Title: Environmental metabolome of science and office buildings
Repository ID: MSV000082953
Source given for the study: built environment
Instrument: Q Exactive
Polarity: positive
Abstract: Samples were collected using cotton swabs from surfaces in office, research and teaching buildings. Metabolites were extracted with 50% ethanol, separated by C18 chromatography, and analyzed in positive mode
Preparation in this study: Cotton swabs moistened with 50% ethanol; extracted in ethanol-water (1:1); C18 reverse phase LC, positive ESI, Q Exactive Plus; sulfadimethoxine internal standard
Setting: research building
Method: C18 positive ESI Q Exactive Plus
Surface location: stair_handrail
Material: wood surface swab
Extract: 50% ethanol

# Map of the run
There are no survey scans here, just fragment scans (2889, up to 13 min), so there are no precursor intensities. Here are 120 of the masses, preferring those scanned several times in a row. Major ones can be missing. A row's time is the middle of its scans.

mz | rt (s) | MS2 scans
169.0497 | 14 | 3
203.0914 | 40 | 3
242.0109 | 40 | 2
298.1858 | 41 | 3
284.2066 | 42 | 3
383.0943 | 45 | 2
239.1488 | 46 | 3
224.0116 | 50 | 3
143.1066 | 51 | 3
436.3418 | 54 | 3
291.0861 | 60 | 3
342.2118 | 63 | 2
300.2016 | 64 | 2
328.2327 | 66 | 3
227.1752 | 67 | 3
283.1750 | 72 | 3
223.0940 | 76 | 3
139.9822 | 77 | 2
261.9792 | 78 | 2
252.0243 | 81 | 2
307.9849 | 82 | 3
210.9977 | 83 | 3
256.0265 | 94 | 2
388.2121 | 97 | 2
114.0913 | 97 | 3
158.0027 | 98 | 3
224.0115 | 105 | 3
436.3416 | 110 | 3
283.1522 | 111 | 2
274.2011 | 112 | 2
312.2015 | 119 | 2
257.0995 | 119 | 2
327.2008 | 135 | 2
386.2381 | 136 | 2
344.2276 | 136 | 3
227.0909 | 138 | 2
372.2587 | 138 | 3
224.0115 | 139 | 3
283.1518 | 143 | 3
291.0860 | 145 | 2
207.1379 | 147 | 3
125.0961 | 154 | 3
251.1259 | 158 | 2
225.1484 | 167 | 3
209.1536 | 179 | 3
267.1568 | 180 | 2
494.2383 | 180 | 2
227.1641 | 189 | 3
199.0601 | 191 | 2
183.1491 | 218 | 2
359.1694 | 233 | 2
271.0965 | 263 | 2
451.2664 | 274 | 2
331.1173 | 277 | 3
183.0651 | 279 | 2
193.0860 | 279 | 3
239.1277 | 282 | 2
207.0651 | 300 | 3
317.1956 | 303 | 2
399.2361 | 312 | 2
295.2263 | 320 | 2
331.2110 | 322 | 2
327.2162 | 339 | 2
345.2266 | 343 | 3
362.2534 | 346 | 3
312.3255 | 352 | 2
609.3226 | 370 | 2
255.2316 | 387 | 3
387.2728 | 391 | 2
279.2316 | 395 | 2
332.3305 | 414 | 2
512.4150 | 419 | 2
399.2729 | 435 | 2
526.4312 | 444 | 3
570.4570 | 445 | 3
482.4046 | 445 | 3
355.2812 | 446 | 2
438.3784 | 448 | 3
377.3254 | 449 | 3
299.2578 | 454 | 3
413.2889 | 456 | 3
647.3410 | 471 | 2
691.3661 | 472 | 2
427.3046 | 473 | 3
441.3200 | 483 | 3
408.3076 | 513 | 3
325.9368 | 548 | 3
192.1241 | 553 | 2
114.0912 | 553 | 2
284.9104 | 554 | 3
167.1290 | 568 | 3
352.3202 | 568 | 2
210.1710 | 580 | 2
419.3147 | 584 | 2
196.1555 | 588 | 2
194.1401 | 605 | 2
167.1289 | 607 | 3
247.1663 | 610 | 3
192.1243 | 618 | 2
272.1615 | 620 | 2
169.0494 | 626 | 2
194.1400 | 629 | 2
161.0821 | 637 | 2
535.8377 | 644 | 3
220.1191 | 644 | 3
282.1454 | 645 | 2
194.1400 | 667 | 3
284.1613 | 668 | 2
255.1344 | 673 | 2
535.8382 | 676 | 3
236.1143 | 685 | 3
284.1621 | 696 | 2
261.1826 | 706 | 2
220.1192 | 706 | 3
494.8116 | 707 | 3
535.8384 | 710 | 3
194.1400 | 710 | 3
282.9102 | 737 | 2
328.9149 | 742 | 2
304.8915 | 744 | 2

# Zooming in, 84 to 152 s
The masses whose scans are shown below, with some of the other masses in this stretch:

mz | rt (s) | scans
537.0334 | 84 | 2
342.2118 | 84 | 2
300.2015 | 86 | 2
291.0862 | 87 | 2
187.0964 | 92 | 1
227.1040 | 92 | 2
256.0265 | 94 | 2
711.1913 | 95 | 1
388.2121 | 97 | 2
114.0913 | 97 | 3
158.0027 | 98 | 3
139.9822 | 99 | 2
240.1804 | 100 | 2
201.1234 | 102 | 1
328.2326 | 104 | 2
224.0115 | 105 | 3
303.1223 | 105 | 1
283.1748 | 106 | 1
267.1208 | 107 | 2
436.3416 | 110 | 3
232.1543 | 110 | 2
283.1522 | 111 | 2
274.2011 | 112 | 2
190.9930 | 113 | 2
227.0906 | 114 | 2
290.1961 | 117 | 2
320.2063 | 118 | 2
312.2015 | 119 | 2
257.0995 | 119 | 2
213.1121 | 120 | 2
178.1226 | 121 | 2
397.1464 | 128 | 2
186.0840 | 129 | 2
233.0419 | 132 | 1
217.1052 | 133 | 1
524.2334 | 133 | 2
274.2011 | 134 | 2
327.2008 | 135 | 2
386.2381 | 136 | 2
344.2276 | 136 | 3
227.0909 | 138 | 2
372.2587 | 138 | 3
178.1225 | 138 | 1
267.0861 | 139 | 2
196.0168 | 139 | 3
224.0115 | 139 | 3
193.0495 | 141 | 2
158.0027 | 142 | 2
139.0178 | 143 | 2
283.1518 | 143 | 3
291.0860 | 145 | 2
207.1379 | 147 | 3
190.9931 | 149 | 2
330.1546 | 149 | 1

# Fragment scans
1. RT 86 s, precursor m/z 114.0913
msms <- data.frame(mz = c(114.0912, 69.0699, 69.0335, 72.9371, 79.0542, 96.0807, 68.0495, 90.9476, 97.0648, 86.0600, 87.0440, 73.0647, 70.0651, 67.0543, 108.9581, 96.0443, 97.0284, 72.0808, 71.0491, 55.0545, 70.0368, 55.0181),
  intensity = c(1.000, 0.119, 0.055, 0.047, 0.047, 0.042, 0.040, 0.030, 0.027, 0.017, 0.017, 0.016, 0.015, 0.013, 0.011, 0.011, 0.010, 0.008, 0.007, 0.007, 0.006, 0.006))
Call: C6H12NO+; most likely C6H11NO as [M+H]+. No structure assigned.
Ranked candidates: Caprolactam, OC1=NCCCCC1 as [M+H]+ (45%); Aminocaproic acid, NCCCCCC(=O)O as [M+H-H2O]+ (4%); other (51%)
Assigned peaks: 55.0181 C3H3O+; 55.0545 C4H7+; 67.0543 C5H7+; 68.0495 C4H6N+; 69.0335 C4H5O+; 69.0699 C5H9+; 70.0651 C4H8N+; 71.0491 C4H7O+; 72.0808 C4H10N+; 73.0647 C4H9O+; 79.0542 C6H7+; 86.0600 C4H8NO+; 96.0807 C6H10N+; 97.0648 C6H9O+; 114.0912 C6H12NO+ precursor

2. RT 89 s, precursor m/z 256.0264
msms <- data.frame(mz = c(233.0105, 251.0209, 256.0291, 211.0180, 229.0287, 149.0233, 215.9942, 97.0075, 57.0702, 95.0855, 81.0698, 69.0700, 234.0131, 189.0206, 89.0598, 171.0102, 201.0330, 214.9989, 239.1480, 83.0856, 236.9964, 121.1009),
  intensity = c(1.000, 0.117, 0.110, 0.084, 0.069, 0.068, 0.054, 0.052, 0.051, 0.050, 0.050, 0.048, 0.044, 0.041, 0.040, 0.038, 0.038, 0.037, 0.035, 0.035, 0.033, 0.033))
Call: Likely iron adduct ion: FeC9H14NO4+.

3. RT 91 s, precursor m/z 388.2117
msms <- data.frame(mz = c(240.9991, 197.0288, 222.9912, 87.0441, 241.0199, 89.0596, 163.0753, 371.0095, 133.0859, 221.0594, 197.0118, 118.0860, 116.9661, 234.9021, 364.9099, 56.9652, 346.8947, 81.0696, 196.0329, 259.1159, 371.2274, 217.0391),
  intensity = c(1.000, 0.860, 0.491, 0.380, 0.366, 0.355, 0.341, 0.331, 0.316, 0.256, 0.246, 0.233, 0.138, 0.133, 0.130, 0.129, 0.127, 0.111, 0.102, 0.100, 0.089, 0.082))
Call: Ion formula probably C22H30NO5+. Much of the strong signal is not assigned to this ion.

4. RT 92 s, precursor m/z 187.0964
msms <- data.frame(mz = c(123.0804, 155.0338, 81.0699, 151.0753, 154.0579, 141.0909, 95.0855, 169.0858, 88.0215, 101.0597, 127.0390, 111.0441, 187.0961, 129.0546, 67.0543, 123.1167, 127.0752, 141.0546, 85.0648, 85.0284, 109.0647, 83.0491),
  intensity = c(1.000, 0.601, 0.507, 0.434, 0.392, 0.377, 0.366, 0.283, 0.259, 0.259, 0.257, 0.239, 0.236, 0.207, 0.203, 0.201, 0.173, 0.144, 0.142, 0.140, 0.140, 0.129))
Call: C9H15O4+; most likely C9H14O4 as [M+H]+. No structure assigned.
Assigned peaks: 67.0543 C5H7+; 81.0699 C6H9+; 83.0491 C5H7O+; 85.0284 C4H5O2+; 85.0648 C5H9O+; 95.0855 C7H11+; 101.0597 C5H9O2+; 109.0647 C7H9O+; 111.0441 C6H7O2+; 123.0804 C8H11O+; 127.0390 C6H7O3+; 127.0752 C7H11O2+; 129.0546 C6H9O3+; 141.0546 C7H9O3+; 141.0909 C8H13O2+; 151.0753 C9H11O2+; 169.0858 C9H13O3+; 187.0961 C9H15O4+ precursor

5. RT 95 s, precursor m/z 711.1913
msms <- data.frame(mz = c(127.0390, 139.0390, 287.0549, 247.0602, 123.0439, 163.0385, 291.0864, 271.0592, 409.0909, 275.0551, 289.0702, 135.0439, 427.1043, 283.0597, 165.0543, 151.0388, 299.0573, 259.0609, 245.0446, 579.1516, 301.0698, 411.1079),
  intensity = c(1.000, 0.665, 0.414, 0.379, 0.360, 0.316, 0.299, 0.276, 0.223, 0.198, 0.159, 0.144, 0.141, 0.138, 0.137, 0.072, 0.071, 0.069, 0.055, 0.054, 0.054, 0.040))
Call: C35H35O16+; most likely C35H34O16 as [M+H]+. No structure assigned. Likely class: Flavonoids.
Ranked candidates for C35H34O16 [M+H]+: Oc1cc(O)c2c(c1)OC(c1ccc(O)c(O)c1)C(OC1OCC(O)C(O)C1O)C2c1c(O)cc(O)c2c1OC(c1ccc(O)c(O)c1)C(O)C2 (in silico) (16%); Oc1cc(O)c2c(c1)OC(c1ccc(O)c(O)c1)C(O)C2c1c(OC2OCC(O)C(O)C2O)cc(O)c2c1OC(c1ccc(O)c(O)c1)C(O)C2 (6%); other (78%)
Assigned peaks: 123.0439 C7H7O2+; 127.0390 C6H7O3+; 135.0439 C8H7O2+; 139.0390 C7H7O3+; 151.0388 C8H7O3+; 163.0385 C9H7O3+; 165.0543 C9H9O3+; 245.0446 C13H9O5+; 247.0602 C13H11O5+; 259.0609 C14H11O5+; 271.0592 C15H11O5+; 275.0551 C14H11O6+; 283.0597 C16H11O5+; 287.0549 C15H11O6+; 289.0702 C15H13O6+; 291.0864 C15H15O6+; 301.0698 C16H13O6+; 409.0909 C22H17O8+; 411.1079 C22H19O8+

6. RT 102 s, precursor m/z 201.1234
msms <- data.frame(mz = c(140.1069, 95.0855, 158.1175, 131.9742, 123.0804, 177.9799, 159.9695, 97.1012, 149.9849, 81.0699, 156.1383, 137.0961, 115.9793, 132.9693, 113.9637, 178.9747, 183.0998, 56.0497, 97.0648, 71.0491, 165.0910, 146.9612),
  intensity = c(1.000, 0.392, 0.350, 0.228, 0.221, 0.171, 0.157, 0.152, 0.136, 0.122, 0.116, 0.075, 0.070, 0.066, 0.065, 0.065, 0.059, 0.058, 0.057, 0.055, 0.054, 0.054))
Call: Ion formula C9H17N2O3+; adduct and structure open.
Assigned peaks: 56.0497 C3H6N+; 71.0491 C4H7O+; 81.0699 C6H9+; 95.0855 C7H11+; 97.0648 C6H9O+; 97.1012 C7H13+; 123.0804 C8H11O+; 140.1069 C8H14NO+; 158.1175 C8H16NO2+

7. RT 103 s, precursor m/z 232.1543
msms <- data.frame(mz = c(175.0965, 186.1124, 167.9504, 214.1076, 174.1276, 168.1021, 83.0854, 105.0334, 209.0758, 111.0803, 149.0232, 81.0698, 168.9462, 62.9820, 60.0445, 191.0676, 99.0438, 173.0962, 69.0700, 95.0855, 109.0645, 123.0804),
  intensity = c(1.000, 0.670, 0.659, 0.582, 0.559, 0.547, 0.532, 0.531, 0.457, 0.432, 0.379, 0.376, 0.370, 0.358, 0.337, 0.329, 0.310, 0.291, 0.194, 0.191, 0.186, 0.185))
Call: Ion formula C11H22NO4+; adduct and structure open.
Assigned peaks: 60.0445 C2H6NO+; 69.0700 C5H9+; 81.0698 C6H9+; 83.0854 C6H11+; 95.0855 C7H11+; 99.0438 C5H7O2+; 105.0334 C7H5O+; 109.0645 C7H9O+; 111.0803 C7H11O+; 123.0804 C8H11O+; 168.1021 C9H14NO2+; 175.0965 C8H15O4+; 186.1124 C9H16NO3+

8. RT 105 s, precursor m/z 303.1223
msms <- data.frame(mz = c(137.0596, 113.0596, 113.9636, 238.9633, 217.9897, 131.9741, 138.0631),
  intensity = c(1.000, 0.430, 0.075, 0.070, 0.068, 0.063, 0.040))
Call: C17H19O5+; most likely C17H18O5 as [M+H]+. No structure assigned.
Assigned peaks: 113.0596 C6H9O2+; 137.0596 C8H9O2+

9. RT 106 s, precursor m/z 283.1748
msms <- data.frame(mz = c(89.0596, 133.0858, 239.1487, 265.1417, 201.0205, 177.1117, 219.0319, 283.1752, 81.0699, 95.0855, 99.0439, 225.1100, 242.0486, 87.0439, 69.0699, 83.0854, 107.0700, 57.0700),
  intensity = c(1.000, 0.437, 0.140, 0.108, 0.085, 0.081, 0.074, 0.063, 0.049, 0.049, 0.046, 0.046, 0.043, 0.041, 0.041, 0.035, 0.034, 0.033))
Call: Likely Hexaethylene glycol, OCCOCCOCCOCCOCCOCCO (C12H26O7, [M+H]+). Likely class: Organooxygen compounds.
Ranked candidates for C12H26O7 [M+H]+: Hexaethylene glycol, OCCOCCOCCOCCOCCOCCO (87%); other (13%)
Assigned peaks: 69.0699 C5H9+; 81.0699 C6H9+; 87.0439 C4H7O2+; 89.0596 C4H9O2+ from *CCOCCO; 95.0855 C7H11+; 99.0439 C5H7O2+; 133.0858 C6H13O3+ from *CCOCCOCCO; 177.1117 C8H17O4+ from *CCOCCOCCOCCO; 239.1487 C10H23O6+; 283.1752 C12H27O7+ precursor

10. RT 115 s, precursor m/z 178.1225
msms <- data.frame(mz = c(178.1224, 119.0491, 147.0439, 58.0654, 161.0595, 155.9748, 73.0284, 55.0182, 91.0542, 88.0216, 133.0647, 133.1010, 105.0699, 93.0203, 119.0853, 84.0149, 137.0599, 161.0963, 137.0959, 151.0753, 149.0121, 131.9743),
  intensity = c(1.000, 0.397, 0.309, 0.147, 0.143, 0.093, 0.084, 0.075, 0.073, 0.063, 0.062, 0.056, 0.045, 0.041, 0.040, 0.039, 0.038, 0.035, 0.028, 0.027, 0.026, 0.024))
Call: Ion formula C11H16NO+; adduct and structure open.
Ranked candidates for C11H16NO [M]+: trimethyl(phenacyl)azanium, C[N+](C)(C)CC(=O)c1ccccc1 (33%); other (67%)
Assigned peaks: 55.0182 C3H3O+; 58.0654 C3H8N+; 91.0542 C7H7+; 93.0203 C5H3NO+•; 105.0699 C8H9+; 119.0491 C8H7O+; 119.0853 C9H11+; 133.0647 C9H9O+; 133.1010 C10H13+; 137.0959 C9H13O+; 161.0963 C11H13O+; 178.1224 C11H16NO+ precursor

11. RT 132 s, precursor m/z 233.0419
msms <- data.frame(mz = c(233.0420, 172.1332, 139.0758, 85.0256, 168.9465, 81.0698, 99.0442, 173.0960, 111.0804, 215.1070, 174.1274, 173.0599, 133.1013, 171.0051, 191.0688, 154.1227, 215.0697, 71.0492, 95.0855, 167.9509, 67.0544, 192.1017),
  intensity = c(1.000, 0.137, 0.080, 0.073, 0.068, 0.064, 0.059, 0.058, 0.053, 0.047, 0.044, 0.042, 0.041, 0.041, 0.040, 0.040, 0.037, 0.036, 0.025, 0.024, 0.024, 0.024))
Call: Small ions: 99.0442 C5H7O2+, 81.0698 C6H9+, 71.0492 C4H7O+, 67.0544 C5H7+. No confident formula. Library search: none.

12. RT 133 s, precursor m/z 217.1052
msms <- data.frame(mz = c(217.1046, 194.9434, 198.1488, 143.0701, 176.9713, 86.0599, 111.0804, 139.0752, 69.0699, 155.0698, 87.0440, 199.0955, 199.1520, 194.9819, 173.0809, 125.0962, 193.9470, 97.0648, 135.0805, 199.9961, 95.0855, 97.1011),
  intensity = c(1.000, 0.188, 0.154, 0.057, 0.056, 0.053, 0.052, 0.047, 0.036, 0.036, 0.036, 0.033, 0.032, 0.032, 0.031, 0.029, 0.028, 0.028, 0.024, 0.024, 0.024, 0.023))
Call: Ion formula probably C9H14N4NaO+. A better scan would help confirm this.

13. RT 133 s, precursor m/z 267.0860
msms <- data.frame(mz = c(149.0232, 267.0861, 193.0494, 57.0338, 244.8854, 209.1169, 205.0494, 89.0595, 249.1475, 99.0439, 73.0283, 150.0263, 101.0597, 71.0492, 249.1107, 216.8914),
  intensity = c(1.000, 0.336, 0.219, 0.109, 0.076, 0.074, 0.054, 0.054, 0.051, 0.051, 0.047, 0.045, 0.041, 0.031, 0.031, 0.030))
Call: Ion formula probably C13H15O6+.
Assigned peaks: 57.0338 C3H5O+; 73.0283 C3H5O2+; 89.0595 C4H9O2+; 99.0439 C5H7O2+; 101.0597 C5H9O2+; 149.0232 C8H5O3+; 193.0494 C10H9O4+; 205.0494 C11H9O4+; 267.0861 C13H15O6+ precursor

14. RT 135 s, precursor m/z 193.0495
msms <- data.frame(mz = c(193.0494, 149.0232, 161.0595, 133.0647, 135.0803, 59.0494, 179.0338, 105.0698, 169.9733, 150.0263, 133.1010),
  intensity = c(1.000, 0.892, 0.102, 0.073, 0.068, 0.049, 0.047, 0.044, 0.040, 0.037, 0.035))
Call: Ion formula probably C10H9O4+.
Assigned peaks: 105.0698 C8H9+; 149.0232 C8H5O3+; 179.0338 C9H7O4+; 193.0494 C10H9O4+ precursor

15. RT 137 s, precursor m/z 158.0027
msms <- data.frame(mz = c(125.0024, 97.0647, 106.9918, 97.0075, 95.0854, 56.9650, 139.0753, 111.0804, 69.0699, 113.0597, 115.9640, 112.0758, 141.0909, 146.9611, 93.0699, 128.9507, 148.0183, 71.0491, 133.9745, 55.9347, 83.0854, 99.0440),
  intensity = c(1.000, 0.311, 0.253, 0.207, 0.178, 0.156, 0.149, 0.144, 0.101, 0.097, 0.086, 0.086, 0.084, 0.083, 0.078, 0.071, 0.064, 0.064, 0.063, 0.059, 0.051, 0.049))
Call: No confident formula. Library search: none.

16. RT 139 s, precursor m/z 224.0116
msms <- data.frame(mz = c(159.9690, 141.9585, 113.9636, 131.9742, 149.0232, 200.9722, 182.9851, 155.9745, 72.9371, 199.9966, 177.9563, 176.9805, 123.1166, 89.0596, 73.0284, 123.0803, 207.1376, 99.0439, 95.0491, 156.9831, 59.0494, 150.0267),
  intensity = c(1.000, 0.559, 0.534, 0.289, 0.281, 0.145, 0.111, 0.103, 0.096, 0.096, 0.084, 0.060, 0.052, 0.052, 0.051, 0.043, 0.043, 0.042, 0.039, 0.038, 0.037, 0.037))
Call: Likely iron adduct ion: FeC7H10N3O2+.

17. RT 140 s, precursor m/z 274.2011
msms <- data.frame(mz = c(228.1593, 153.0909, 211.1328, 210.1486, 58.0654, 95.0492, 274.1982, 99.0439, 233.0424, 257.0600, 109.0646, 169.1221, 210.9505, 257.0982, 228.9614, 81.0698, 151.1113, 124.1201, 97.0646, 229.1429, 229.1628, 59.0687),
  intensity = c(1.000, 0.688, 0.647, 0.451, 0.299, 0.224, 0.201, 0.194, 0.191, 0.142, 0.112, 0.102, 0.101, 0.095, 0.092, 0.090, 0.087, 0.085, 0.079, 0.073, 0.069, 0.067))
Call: Ion formula probably C14H28NO4+.
Assigned peaks: 81.0698 C6H9+; 95.0492 C6H7O+; 97.0646 C6H9O+; 99.0439 C5H7O2+; 109.0646 C7H9O+; 169.1221 C10H17O2+; 210.1486 C12H20NO2+; 211.1328 C12H19O3+; 228.1593 C12H22NO3+; 229.1429 C12H21O4+; 274.1982 C14H28NO4+ precursor

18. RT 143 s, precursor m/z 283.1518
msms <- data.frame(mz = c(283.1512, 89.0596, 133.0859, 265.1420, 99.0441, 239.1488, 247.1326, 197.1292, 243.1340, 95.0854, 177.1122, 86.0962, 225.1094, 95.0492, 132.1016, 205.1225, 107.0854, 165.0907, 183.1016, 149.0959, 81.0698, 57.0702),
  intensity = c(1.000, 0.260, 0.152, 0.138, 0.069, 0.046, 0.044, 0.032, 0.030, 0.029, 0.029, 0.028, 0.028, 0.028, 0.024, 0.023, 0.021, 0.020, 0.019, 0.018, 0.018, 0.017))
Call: Neutral losses: H2O to 265.1420. Small ions: 149.0959 C10H13O+, 133.0859 C6H13O3+, 132.1016 C6H14NO2+, 107.0854 C8H11+, 99.0441 C5H7O2+, 95.0854 C7H11+, 89.0596 C4H9O2+, 86.0962 C5H12N+, 81.0698 C6H9+, 57.0702 C4H9+. Commonly read as 133.0859 (polyethylene glycol unit), 89.0596 (polyethylene glycol unit), though other structures fit. No confident formula. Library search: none.

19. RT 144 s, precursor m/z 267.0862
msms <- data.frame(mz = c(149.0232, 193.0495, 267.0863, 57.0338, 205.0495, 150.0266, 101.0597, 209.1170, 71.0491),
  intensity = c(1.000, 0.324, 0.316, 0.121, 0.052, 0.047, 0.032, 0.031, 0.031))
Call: C13H15O6+; most likely C13H14O6 as [M+H]+. No structure assigned.
Ranked candidates for C13H14O6 [M+H]+: O=C(OCCO)c1ccccc1C(=O)OCC1CO1 (35%); other (65%)
Assigned peaks: 57.0338 C3H5O+; 149.0232 C8H5O3+; 193.0495 C10H9O4+; 205.0495 C11H9O4+; 267.0863 C13H15O6+ precursor

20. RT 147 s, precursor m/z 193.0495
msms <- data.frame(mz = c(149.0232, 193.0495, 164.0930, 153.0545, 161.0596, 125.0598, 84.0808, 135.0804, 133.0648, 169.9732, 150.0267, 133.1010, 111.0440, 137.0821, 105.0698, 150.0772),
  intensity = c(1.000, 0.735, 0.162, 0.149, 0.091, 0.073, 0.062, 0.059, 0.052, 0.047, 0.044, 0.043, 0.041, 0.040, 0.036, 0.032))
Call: Ion formula probably C10H9O4+.
Assigned peaks: 111.0440 C6H7O2+; 149.0232 C8H5O3+; 193.0495 C10H9O4+ precursor

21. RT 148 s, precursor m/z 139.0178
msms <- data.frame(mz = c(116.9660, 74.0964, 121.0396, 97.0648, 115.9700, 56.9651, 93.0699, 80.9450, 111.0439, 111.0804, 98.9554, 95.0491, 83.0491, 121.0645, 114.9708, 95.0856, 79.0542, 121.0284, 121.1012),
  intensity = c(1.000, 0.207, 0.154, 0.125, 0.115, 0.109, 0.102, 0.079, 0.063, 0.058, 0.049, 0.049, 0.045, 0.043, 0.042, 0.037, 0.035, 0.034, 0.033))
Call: No confident formula. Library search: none.

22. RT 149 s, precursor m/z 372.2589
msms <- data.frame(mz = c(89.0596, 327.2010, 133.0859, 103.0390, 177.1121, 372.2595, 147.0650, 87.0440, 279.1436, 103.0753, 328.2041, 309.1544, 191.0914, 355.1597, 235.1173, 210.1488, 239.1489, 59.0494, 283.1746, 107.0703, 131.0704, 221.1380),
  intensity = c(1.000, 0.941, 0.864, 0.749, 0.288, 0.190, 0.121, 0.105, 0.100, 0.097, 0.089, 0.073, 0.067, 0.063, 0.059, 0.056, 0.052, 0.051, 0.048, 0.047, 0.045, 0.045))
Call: C16H38NO8+; most likely C16H34O8 as [M+NH4]+. No structure assigned.
Ranked candidates for C16H34O8 [M+NH4]+: CCOCCOCCOCCOCCOCCOCCOCCO (13%); other (87%)
Assigned peaks: 59.0494 C3H7O+; 87.0440 C4H7O2+; 89.0596 C4H9O2+; 103.0390 C4H7O3+; 103.0753 C5H11O2+; 107.0703 C4H11O3+; 131.0704 C6H11O3+; 133.0859 C6H13O3+; 147.0650 C6H11O4+; 177.1121 C8H17O4+; 191.0914 C8H15O5+; 239.1489 C10H23O6+; 283.1746 C12H27O7+; 327.2010 C14H31O8+; 372.2595 C16H38NO8+ precursor

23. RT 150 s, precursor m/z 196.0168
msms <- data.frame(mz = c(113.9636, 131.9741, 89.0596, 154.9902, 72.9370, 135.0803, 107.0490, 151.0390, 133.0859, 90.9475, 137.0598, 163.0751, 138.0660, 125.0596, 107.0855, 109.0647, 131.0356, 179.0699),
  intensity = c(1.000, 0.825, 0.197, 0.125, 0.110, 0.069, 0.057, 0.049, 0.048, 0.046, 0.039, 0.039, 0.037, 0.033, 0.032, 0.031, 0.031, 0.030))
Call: Likely iron adduct ion: FeC6H10N3O+.

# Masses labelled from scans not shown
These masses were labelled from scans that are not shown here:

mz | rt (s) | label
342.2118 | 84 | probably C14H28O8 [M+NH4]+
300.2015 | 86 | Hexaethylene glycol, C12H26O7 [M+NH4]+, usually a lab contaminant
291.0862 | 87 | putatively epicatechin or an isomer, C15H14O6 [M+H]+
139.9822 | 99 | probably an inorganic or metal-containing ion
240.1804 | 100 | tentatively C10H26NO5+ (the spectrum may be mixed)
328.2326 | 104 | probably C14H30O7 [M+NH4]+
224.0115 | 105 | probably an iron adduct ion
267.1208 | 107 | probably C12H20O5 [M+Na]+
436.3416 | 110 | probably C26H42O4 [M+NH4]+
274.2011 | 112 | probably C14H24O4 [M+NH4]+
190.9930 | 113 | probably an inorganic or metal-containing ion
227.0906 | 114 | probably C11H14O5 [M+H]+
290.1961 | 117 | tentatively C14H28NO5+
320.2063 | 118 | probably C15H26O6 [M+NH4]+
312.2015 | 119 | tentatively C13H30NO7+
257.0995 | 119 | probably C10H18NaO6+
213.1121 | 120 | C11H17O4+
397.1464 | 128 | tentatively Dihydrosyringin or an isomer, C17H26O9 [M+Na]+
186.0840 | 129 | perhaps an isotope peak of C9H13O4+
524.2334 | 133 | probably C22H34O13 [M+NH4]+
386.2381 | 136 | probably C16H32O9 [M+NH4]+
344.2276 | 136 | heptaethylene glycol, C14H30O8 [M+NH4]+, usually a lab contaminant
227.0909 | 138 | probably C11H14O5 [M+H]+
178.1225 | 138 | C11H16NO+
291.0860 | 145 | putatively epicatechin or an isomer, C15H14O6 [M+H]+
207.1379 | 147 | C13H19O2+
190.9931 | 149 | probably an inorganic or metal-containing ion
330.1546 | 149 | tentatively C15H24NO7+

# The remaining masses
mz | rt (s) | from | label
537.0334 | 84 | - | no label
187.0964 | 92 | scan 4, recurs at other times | probably C9H14O4 [M+H]+ (perhaps background, or a peak's tail)
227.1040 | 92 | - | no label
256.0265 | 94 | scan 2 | probably an iron adduct ion
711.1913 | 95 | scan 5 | probably C35H34O16 [M+H]+
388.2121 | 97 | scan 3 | tentatively C22H30NO5+ (the spectrum may be mixed)
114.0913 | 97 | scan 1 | probably C6H11NO [M+H]+
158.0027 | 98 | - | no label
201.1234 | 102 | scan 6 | C9H17N2O3+
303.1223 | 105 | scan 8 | probably C17H18O5 [M+H]+
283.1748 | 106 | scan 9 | likely Hexaethylene glycol, C12H26O7 [M+H]+, usually a lab contaminant
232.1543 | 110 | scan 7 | C11H22NO4+
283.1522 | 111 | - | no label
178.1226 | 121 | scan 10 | C11H16NO+
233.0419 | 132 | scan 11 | no label
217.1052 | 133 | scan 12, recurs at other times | tentatively C9H14N4NaO+ (perhaps background, or a peak's tail)
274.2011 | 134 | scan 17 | tentatively C14H28NO4+
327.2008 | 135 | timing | probably [M+H]+ of the molecule that gives 344.2276 (heptaethylene glycol), usually a lab contaminant
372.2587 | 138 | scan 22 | probably C16H34O8 [M+NH4]+, in a PEG-type series, so probably a contaminant
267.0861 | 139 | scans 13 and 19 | probably C13H14O6 [M+H]+
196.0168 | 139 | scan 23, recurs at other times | probably an iron adduct ion (perhaps background, or a peak's tail)
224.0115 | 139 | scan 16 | probably an iron adduct ion
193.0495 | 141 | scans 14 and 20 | tentatively C10H9O4+
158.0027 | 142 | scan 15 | no label
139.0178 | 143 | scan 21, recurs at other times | no label (perhaps background, or a peak's tail)
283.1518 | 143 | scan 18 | no label

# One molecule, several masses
- At 136 s, 2 masses probably come from one molecule, heptaethylene glycol (C14H30O8), usually a lab contaminant: 344.2276 [M+NH4]+ and 327.2008 [M+H]+.